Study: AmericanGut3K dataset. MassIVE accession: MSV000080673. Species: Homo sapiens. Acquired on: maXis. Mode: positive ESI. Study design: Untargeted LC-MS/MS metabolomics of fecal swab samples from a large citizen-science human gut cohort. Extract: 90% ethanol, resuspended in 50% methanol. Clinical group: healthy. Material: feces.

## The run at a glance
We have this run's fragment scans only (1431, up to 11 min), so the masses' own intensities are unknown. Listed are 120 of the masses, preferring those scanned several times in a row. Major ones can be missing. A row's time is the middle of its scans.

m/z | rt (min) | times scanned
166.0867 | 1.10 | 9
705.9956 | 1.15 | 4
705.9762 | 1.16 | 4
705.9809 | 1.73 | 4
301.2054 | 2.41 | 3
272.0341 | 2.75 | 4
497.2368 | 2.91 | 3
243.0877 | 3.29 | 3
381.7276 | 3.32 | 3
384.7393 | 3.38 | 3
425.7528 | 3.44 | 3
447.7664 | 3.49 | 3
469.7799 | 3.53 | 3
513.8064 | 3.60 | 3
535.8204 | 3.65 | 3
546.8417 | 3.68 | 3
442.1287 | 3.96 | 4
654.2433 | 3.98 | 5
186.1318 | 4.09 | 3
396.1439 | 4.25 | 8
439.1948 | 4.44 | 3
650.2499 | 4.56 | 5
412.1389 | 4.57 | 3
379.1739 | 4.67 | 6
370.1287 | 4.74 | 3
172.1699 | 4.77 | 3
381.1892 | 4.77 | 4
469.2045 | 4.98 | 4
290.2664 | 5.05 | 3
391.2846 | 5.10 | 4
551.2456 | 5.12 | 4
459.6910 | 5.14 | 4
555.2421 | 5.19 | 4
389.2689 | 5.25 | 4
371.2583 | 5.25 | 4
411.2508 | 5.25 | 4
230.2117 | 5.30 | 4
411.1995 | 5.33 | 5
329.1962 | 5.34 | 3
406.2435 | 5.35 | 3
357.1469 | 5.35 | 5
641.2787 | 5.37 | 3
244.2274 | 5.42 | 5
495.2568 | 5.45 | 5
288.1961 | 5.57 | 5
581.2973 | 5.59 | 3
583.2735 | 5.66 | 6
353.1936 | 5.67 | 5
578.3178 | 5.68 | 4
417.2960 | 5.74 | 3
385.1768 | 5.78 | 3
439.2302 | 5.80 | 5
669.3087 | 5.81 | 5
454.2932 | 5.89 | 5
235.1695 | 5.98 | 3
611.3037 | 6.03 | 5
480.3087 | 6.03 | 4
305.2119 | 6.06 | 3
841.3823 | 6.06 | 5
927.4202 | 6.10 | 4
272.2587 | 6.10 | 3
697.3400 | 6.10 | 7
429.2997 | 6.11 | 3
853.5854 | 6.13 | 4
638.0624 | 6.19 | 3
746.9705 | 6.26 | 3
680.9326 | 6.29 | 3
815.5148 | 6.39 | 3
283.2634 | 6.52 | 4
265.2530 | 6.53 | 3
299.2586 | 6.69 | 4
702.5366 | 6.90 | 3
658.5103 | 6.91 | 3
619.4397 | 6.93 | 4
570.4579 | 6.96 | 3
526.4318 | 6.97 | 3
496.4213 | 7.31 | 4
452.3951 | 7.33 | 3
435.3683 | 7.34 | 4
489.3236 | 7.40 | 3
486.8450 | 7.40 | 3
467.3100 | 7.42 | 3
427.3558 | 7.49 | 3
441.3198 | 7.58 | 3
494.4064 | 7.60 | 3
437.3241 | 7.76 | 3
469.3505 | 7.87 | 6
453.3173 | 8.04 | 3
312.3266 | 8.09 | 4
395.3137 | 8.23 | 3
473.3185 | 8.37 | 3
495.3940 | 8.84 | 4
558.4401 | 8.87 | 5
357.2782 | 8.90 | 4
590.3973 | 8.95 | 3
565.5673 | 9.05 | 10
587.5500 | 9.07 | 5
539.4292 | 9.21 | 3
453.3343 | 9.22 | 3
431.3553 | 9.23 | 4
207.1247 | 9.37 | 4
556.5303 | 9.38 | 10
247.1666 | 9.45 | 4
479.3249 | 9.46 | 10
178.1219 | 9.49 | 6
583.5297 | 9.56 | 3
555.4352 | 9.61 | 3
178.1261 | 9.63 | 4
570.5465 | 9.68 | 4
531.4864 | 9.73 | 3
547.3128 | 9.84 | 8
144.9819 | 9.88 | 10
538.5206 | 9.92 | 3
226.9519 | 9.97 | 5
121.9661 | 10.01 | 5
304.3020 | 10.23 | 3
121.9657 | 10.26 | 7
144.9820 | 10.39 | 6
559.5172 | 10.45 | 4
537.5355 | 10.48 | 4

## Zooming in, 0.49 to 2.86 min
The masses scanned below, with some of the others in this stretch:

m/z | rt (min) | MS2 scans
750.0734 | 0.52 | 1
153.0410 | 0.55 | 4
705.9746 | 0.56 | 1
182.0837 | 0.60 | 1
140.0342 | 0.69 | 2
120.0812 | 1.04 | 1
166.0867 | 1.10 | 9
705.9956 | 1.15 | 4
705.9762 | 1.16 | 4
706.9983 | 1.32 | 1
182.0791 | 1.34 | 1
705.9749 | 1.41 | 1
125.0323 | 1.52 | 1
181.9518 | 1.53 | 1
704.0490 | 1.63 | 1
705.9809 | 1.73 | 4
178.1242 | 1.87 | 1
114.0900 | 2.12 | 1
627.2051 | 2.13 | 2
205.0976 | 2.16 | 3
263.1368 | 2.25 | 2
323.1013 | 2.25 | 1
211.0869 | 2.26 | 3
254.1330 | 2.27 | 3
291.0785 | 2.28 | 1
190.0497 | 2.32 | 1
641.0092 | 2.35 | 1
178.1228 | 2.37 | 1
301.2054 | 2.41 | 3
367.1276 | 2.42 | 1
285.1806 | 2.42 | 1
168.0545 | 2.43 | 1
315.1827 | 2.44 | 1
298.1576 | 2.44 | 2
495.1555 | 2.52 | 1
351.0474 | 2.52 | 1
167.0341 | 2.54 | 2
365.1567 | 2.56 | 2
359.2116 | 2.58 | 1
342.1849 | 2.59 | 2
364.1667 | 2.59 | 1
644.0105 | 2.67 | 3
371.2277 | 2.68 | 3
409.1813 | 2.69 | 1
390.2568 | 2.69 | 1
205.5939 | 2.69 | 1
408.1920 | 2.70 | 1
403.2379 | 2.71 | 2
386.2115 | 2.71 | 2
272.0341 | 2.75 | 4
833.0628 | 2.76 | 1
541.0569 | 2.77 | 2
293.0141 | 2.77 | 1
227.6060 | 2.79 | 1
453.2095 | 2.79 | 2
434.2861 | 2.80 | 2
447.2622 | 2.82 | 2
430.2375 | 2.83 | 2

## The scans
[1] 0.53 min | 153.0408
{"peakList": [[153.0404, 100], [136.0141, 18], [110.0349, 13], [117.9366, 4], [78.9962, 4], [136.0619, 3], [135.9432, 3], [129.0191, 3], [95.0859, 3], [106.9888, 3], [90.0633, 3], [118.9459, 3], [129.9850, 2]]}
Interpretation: Ion C5H5N4O2+, likely [M+H]+ of C5H4N4O2; structure open.
Annotated peaks:
- 153.0404: C5H5N4O2+ (precursor)
- 110.0349: C4H4N3O+ loss of HNCO
Candidates for C5H4N4O2 [M+H]+, with the chance of each:
- Oxypurinol, O=c1nc2[nH][nH]cc-2c(=O)[nH]1: 39%
- other: 61%

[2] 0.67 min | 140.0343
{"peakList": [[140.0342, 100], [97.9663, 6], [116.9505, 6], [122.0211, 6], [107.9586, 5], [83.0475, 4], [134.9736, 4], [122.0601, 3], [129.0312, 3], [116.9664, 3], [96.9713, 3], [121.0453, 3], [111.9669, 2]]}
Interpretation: Best ion formula, uncertain: C6H6NO3+.

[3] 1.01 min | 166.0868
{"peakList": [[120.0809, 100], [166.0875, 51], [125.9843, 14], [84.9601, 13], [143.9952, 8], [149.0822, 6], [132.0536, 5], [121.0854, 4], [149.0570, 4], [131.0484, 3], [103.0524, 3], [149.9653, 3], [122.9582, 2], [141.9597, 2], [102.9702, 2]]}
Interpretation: Precursor loses CH2O2 to 120.0809. By mass alone: 120.0809 C8H10N+. Commonly read as 120.0809 (phenylalanine immonium), though other structures fit. Candidate ion formulas, none certain: C9H12NO2+ 0.85. Top candidate: [M+H]+ of C9H11NO2. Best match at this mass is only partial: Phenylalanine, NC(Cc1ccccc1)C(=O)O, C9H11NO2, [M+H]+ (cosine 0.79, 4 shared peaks).

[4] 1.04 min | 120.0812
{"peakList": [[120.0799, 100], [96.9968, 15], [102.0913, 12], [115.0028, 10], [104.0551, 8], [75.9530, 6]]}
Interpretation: Best ion formula, uncertain: C8H10N+. This scan alone may not settle the call.

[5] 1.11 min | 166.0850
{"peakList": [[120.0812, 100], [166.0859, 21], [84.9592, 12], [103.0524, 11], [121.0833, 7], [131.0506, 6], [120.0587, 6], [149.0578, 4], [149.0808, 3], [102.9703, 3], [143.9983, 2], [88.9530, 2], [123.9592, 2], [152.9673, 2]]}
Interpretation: Tentatively Phenylalanine, NC(Cc1ccccc1)C(=O)O (C9H11NO2, [M+H]+). This scan alone may not settle the call.
Annotated peaks:
- 166.0859: C9H12NO2+ (precursor)
- 120.0812: C8H10N+ loss of CH2O2
Candidates for C9H11NO2 [M+H]+, with the chance of each:
- Phenylalanine, NC(Cc1ccccc1)C(=O)O: 56%
- other: 44%

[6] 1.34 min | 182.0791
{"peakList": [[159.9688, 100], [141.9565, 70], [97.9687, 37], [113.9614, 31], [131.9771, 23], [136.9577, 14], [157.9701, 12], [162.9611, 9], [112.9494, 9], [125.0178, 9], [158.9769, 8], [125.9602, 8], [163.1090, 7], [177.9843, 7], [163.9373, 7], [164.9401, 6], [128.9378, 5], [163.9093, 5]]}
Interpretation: Likely inorganic or metal-containing ion.

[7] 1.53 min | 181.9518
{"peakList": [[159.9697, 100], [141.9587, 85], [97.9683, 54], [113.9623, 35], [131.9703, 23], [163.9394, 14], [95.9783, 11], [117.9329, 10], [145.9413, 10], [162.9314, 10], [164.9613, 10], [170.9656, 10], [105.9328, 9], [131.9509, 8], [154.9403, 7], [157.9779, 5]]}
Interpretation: Likely inorganic or metal-containing ion.

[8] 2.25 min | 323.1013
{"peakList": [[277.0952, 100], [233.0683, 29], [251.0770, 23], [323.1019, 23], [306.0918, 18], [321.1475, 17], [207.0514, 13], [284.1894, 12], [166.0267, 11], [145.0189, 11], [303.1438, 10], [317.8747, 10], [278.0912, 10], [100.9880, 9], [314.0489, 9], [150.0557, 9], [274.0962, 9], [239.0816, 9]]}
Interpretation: Tentatively CC(C)(C)c1onc(OCP(=O)(O)O)c1CC(N)C(=O)O (C11H19N2O7P, [M+H]+). This scan alone may not settle the call.
Annotated peaks:
- 323.1019: C11H20N2O7P+ (precursor)
- 277.0952: C10H18N2O5P+ loss of CH2O2
- 251.0770: C8H16N2O5P+ loss of C3H4O2
- 233.0683: C8H14N2O4P+ loss of C3H6O3
- 207.0514: C6H12N2O4P+ loss of C5H8O3
- 166.0267: C4H9NO4P+ loss of C7H11NO3
Candidates for C11H19N2O7P [M+H]+, with the chance of each:
- CC(C)(C)c1onc(OCP(=O)(O)O)c1CC(N)C(=O)O: 66%
- other: 34%

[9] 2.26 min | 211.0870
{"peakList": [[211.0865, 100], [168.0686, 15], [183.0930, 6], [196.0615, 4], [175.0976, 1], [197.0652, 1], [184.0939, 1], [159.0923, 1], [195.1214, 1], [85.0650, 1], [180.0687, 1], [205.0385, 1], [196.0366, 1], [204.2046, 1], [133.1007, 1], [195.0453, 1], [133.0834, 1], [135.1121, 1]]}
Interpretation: Ion C13H11N2O+, likely [M+H]+ of C13H10N2O; structure open. This scan alone may not settle the call.
Annotated peaks:
- 211.0865: C13H11N2O+ (precursor)
- 196.0615: C12H8N2O+•
- 168.0686: C11H8N2+•
Candidates, with the chance of each:
- Pyocyanin, C[n+]1c2ccccc2nc2c([O-])cccc21 as [M+H]+: 35%
- C[n+]1c2ccccc2nc2cc(O)ccc21 as [M]+: 15%
- other: 50%

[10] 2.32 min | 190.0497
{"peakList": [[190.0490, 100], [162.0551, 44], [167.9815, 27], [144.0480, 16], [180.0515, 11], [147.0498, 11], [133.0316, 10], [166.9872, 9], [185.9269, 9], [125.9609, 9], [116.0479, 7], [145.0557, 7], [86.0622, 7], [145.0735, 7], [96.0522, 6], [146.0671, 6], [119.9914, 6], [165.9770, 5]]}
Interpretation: Ion C10H8NO3+, likely [M+H]+ of C10H7NO3; structure open.

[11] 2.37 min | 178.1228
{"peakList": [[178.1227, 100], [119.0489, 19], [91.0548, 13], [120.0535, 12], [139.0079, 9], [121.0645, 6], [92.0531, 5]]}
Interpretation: Ion formula C11H16NO+; adduct and structure open.
Annotated peaks:
- 178.1227: C11H16NO+ (precursor)
- 121.0645: C8H9O+ loss of C3H7N
- 119.0489: C8H7O+ loss of C3H9N
- 91.0548: C7H7+ loss of C4H9NO

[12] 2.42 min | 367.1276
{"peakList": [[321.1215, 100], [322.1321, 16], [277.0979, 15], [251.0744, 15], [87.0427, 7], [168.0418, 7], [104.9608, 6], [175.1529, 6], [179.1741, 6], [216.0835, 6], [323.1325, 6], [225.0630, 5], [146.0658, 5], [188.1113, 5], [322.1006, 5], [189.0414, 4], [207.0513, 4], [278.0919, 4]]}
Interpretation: Best ion formula, uncertain: C20H19N2O5+. This scan alone may not settle the call.
Annotated peaks:
- 322.1321: C19H18N2O3+•
- 321.1215: C19H17N2O3+ loss of CH2O2
- 277.0979: C17H13N2O2+ loss of C3H6O3

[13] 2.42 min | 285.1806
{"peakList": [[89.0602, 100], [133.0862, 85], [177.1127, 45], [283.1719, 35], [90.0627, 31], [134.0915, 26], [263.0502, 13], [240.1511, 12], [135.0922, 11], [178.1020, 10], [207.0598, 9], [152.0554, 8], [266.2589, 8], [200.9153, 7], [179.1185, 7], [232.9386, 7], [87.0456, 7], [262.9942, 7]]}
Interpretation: Best ion formula, uncertain: C14H25N2O4+. Another ion of the same compound would help confirm this.

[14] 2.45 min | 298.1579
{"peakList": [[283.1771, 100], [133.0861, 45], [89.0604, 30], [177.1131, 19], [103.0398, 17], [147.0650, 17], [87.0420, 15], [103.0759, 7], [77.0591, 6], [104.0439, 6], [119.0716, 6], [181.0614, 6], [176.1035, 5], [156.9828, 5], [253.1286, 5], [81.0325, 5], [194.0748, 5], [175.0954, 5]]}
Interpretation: By mass alone: 103.0759 C5H11O2+, 89.0604 C4H9O2+, 77.0591 C3H9O2+. Commonly read as 89.0604 (polyethylene glycol unit), though other structures fit. No formula scored well. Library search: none.

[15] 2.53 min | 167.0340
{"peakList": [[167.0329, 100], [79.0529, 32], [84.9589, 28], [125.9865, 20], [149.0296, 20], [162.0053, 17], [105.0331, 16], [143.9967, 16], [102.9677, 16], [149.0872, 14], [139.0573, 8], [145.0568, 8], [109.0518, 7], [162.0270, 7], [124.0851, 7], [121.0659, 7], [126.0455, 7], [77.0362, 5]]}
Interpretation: Best ion formula, uncertain: C8H7O4+.

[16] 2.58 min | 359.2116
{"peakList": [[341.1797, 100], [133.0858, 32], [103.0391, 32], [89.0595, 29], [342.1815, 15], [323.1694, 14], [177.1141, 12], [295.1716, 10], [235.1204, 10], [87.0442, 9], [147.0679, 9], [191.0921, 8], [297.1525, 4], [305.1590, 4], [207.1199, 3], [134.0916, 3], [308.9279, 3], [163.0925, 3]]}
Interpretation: Reads as magnesium adduct ion (MgC17H35O4S+).

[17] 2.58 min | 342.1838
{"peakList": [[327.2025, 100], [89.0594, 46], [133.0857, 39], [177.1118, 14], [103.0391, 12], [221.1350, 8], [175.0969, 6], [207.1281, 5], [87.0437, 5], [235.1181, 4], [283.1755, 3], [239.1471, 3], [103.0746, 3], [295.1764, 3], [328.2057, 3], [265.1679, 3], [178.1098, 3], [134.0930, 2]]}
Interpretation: Reads as magnesium adduct ion (MgC18H28N3S+).

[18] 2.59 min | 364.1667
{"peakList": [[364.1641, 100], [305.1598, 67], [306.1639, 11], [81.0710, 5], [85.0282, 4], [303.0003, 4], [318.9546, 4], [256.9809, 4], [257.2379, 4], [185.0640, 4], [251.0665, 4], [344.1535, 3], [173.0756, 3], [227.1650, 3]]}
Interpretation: Best ion formula, uncertain: C21H22N3O3+. This scan alone may not settle the call.

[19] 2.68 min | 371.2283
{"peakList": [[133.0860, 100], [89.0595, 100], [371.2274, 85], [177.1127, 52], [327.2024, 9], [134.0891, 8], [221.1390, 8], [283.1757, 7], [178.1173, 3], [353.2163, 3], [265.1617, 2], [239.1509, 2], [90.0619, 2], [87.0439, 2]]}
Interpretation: Ion formula C16H35O9+; adduct and structure open. Likely class: Organooxygen compounds.
Annotated peaks:
- 371.2274: C16H35O9+ (precursor)
- 327.2024: C14H31O8+ loss of C2H4O
- 283.1757: C12H27O7+ loss of C4H8O2
- 221.1390: C10H21O5+ loss of C6H14O4
- 177.1127: C8H17O4+ loss of C8H18O5
- 133.0860: C6H13O3+
- 89.0595: C4H9O2+

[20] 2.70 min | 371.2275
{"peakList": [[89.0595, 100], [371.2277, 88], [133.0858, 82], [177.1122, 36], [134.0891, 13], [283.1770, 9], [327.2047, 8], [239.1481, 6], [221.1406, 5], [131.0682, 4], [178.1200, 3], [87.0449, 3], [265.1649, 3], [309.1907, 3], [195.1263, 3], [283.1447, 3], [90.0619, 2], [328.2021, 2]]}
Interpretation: [M+H]+ of C16H34O9, probably Octaethylene glycol, OCCOCCOCCOCCOCCOCCOCCOCCO. Likely class: Organooxygen compounds.
Annotated peaks:
- 371.2277: C16H35O9+ (precursor)
- 239.1481: C10H23O6+ (piece *OCCOCCOCCOCCOCCO)
- 177.1122: C8H17O4+ (piece *CCOCCOCCOCCO)
- 133.0858: C6H13O3+ (piece *CCOCCOCCO)
- 89.0595: C4H9O2+ (piece *CCOCCO)
Candidates for C16H34O9 [M+H]+, with the chance of each:
- Octaethylene glycol, OCCOCCOCCOCCOCCOCCOCCOCCO: 89%
- other: 11%

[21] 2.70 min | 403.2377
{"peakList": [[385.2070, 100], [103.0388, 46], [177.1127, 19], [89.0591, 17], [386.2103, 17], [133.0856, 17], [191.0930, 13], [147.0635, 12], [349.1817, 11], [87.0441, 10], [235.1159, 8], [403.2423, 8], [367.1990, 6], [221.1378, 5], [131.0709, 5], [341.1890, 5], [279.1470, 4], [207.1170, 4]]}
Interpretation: Reads as magnesium adduct ion (MgC14H36N4O6Na+).

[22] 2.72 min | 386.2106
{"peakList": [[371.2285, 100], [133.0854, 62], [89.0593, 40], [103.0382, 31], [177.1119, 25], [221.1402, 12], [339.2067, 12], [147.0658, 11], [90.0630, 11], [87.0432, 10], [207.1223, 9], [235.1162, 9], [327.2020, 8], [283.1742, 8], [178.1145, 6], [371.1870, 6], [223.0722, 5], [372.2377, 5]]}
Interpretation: By mass alone: 103.0382 C4H7O3+, 89.0593 C4H9O2+, 87.0432 C4H7O2+. Commonly read as 89.0593 (polyethylene glycol unit), though other structures fit. No formula scored well. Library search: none.

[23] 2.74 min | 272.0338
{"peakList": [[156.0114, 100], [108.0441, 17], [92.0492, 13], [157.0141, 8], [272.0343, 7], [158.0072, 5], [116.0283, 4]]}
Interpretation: Candidate ion formulas, none certain: C9H10N3O5S+ 0.86. Top candidate: [M+H]+ of C9H9N3O5S. If C9H10N3O5S+: peaks explained: 158.0072 C5H4NO5+, 156.0114 C6H6NO2S+, 116.0283 C3H6N3S+, 108.0441 C6H6NO+, 92.0492 C6H6N+. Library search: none.

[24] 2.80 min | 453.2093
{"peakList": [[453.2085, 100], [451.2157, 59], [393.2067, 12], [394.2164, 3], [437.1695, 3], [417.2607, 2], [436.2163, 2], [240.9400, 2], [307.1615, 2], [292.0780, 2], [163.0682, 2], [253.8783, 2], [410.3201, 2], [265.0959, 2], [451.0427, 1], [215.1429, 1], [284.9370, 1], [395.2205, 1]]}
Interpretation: Best ion formula, uncertain: C24H31F2O6+. This scan alone may not settle the call.

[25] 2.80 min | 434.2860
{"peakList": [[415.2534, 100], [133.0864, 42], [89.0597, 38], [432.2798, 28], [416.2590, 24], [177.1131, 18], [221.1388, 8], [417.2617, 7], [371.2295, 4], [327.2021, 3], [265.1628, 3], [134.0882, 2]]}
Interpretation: By mass alone: 133.0864 C6H13O3+, 89.0597 C4H9O2+. Commonly read as 133.0864 (polyethylene glycol unit), 89.0597 (polyethylene glycol unit), though other structures fit. No formula scored well. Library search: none.

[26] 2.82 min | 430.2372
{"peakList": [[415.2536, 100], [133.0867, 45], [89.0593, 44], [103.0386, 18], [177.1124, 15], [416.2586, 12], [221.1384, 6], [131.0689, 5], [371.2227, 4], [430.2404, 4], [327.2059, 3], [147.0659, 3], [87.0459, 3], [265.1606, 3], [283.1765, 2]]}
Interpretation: By mass alone: 103.0386 C4H7O3+, 89.0593 C4H9O2+. Commonly read as 89.0593 (polyethylene glycol unit), though other structures fit. No formula scored well. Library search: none.

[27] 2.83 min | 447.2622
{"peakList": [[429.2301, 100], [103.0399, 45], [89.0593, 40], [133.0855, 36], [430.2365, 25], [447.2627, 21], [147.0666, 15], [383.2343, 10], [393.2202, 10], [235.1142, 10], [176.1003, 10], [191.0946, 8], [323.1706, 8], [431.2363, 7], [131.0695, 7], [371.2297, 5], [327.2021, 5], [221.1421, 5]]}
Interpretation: Precursor loses NH3 to 430.2365. By mass alone: 89.0593 C4H9O2+. Commonly read as 89.0593 (polyethylene glycol unit), though other structures fit. No formula scored well. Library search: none.

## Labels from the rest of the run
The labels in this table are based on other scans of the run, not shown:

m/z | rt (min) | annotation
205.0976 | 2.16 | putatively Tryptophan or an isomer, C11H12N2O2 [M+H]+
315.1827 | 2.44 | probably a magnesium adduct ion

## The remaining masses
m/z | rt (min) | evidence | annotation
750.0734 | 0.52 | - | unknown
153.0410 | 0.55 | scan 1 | probably C5H4N4O2 [M+H]+
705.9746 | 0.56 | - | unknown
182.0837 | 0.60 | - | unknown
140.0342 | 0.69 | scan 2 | tentatively C6H6NO3+
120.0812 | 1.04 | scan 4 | tentatively C8H10N+
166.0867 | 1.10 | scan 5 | tentatively Phenylalanine, C9H11NO2 [M+H]+
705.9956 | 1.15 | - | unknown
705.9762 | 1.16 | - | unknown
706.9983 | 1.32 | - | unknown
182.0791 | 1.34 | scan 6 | probably an inorganic or metal-containing ion
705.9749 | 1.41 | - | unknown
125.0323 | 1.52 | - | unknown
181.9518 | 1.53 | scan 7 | probably an inorganic or metal-containing ion
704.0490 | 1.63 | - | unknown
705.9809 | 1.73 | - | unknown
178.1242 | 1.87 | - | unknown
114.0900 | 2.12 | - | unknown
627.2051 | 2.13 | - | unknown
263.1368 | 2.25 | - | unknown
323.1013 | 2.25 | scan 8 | tentatively CC(C)(C)c1onc(OCP(=O)(O)O)c1CC(N)C(=O)O, C11H19N2O7P [M+H]+
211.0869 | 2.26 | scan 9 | probably C13H10N2O [M+H]+
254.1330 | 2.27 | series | probably a PEG-type polymer or detergent, in a series 44.026 Da apart in neutral mass
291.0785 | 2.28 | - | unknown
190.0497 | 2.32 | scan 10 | probably C10H7NO3 [M+H]+
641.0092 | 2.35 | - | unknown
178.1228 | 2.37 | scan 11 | C11H16NO+
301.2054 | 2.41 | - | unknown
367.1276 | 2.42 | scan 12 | tentatively C20H19N2O5+
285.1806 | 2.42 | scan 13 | tentatively C14H25N2O4+
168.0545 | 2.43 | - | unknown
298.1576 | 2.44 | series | probably a PEG-type polymer or detergent, in a series 44.026 Da apart in neutral mass
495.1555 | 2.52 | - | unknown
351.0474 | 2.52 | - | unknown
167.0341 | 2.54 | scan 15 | tentatively C8H7O4+
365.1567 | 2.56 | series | probably a PEG-type polymer or detergent, in a series 44.026 Da apart in neutral mass
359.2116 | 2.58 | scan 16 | probably a magnesium adduct ion
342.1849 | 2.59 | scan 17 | probably a magnesium adduct ion, in a PEG-type series, so probably a contaminant
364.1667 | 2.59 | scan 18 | tentatively C21H22N3O3+
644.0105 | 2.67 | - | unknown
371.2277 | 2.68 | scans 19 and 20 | likely Octaethylene glycol, C16H34O9 [M+H]+, usually a lab contaminant
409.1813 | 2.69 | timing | probably [M+K]+ of the molecule that gives 371.2277 (likely Octaethylene glycol), usually a lab contaminant
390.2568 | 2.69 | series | probably a PEG-type polymer or detergent, in a series 44.026 Da apart in neutral mass
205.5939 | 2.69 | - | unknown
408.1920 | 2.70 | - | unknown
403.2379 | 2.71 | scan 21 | probably a magnesium adduct ion
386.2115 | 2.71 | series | probably a PEG-type polymer or detergent, in a series 44.026 Da apart in neutral mass
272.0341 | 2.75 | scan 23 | unknown
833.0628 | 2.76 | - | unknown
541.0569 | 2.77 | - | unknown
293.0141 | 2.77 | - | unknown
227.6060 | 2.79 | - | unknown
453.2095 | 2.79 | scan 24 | tentatively C24H31F2O6+, in a PEG-type series, so probably a contaminant
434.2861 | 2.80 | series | probably a PEG-type polymer or detergent, in a series 44.026 Da apart in neutral mass
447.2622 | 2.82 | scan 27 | unknown
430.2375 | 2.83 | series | probably a PEG-type polymer or detergent, in a series 44.026 Da apart in neutral mass

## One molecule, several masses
- At 2.68 min, 2 masses probably come from one molecule, likely Octaethylene glycol (C16H34O9), usually a lab contaminant: 371.2277 [M+H]+ and 409.1813 [M+K]+.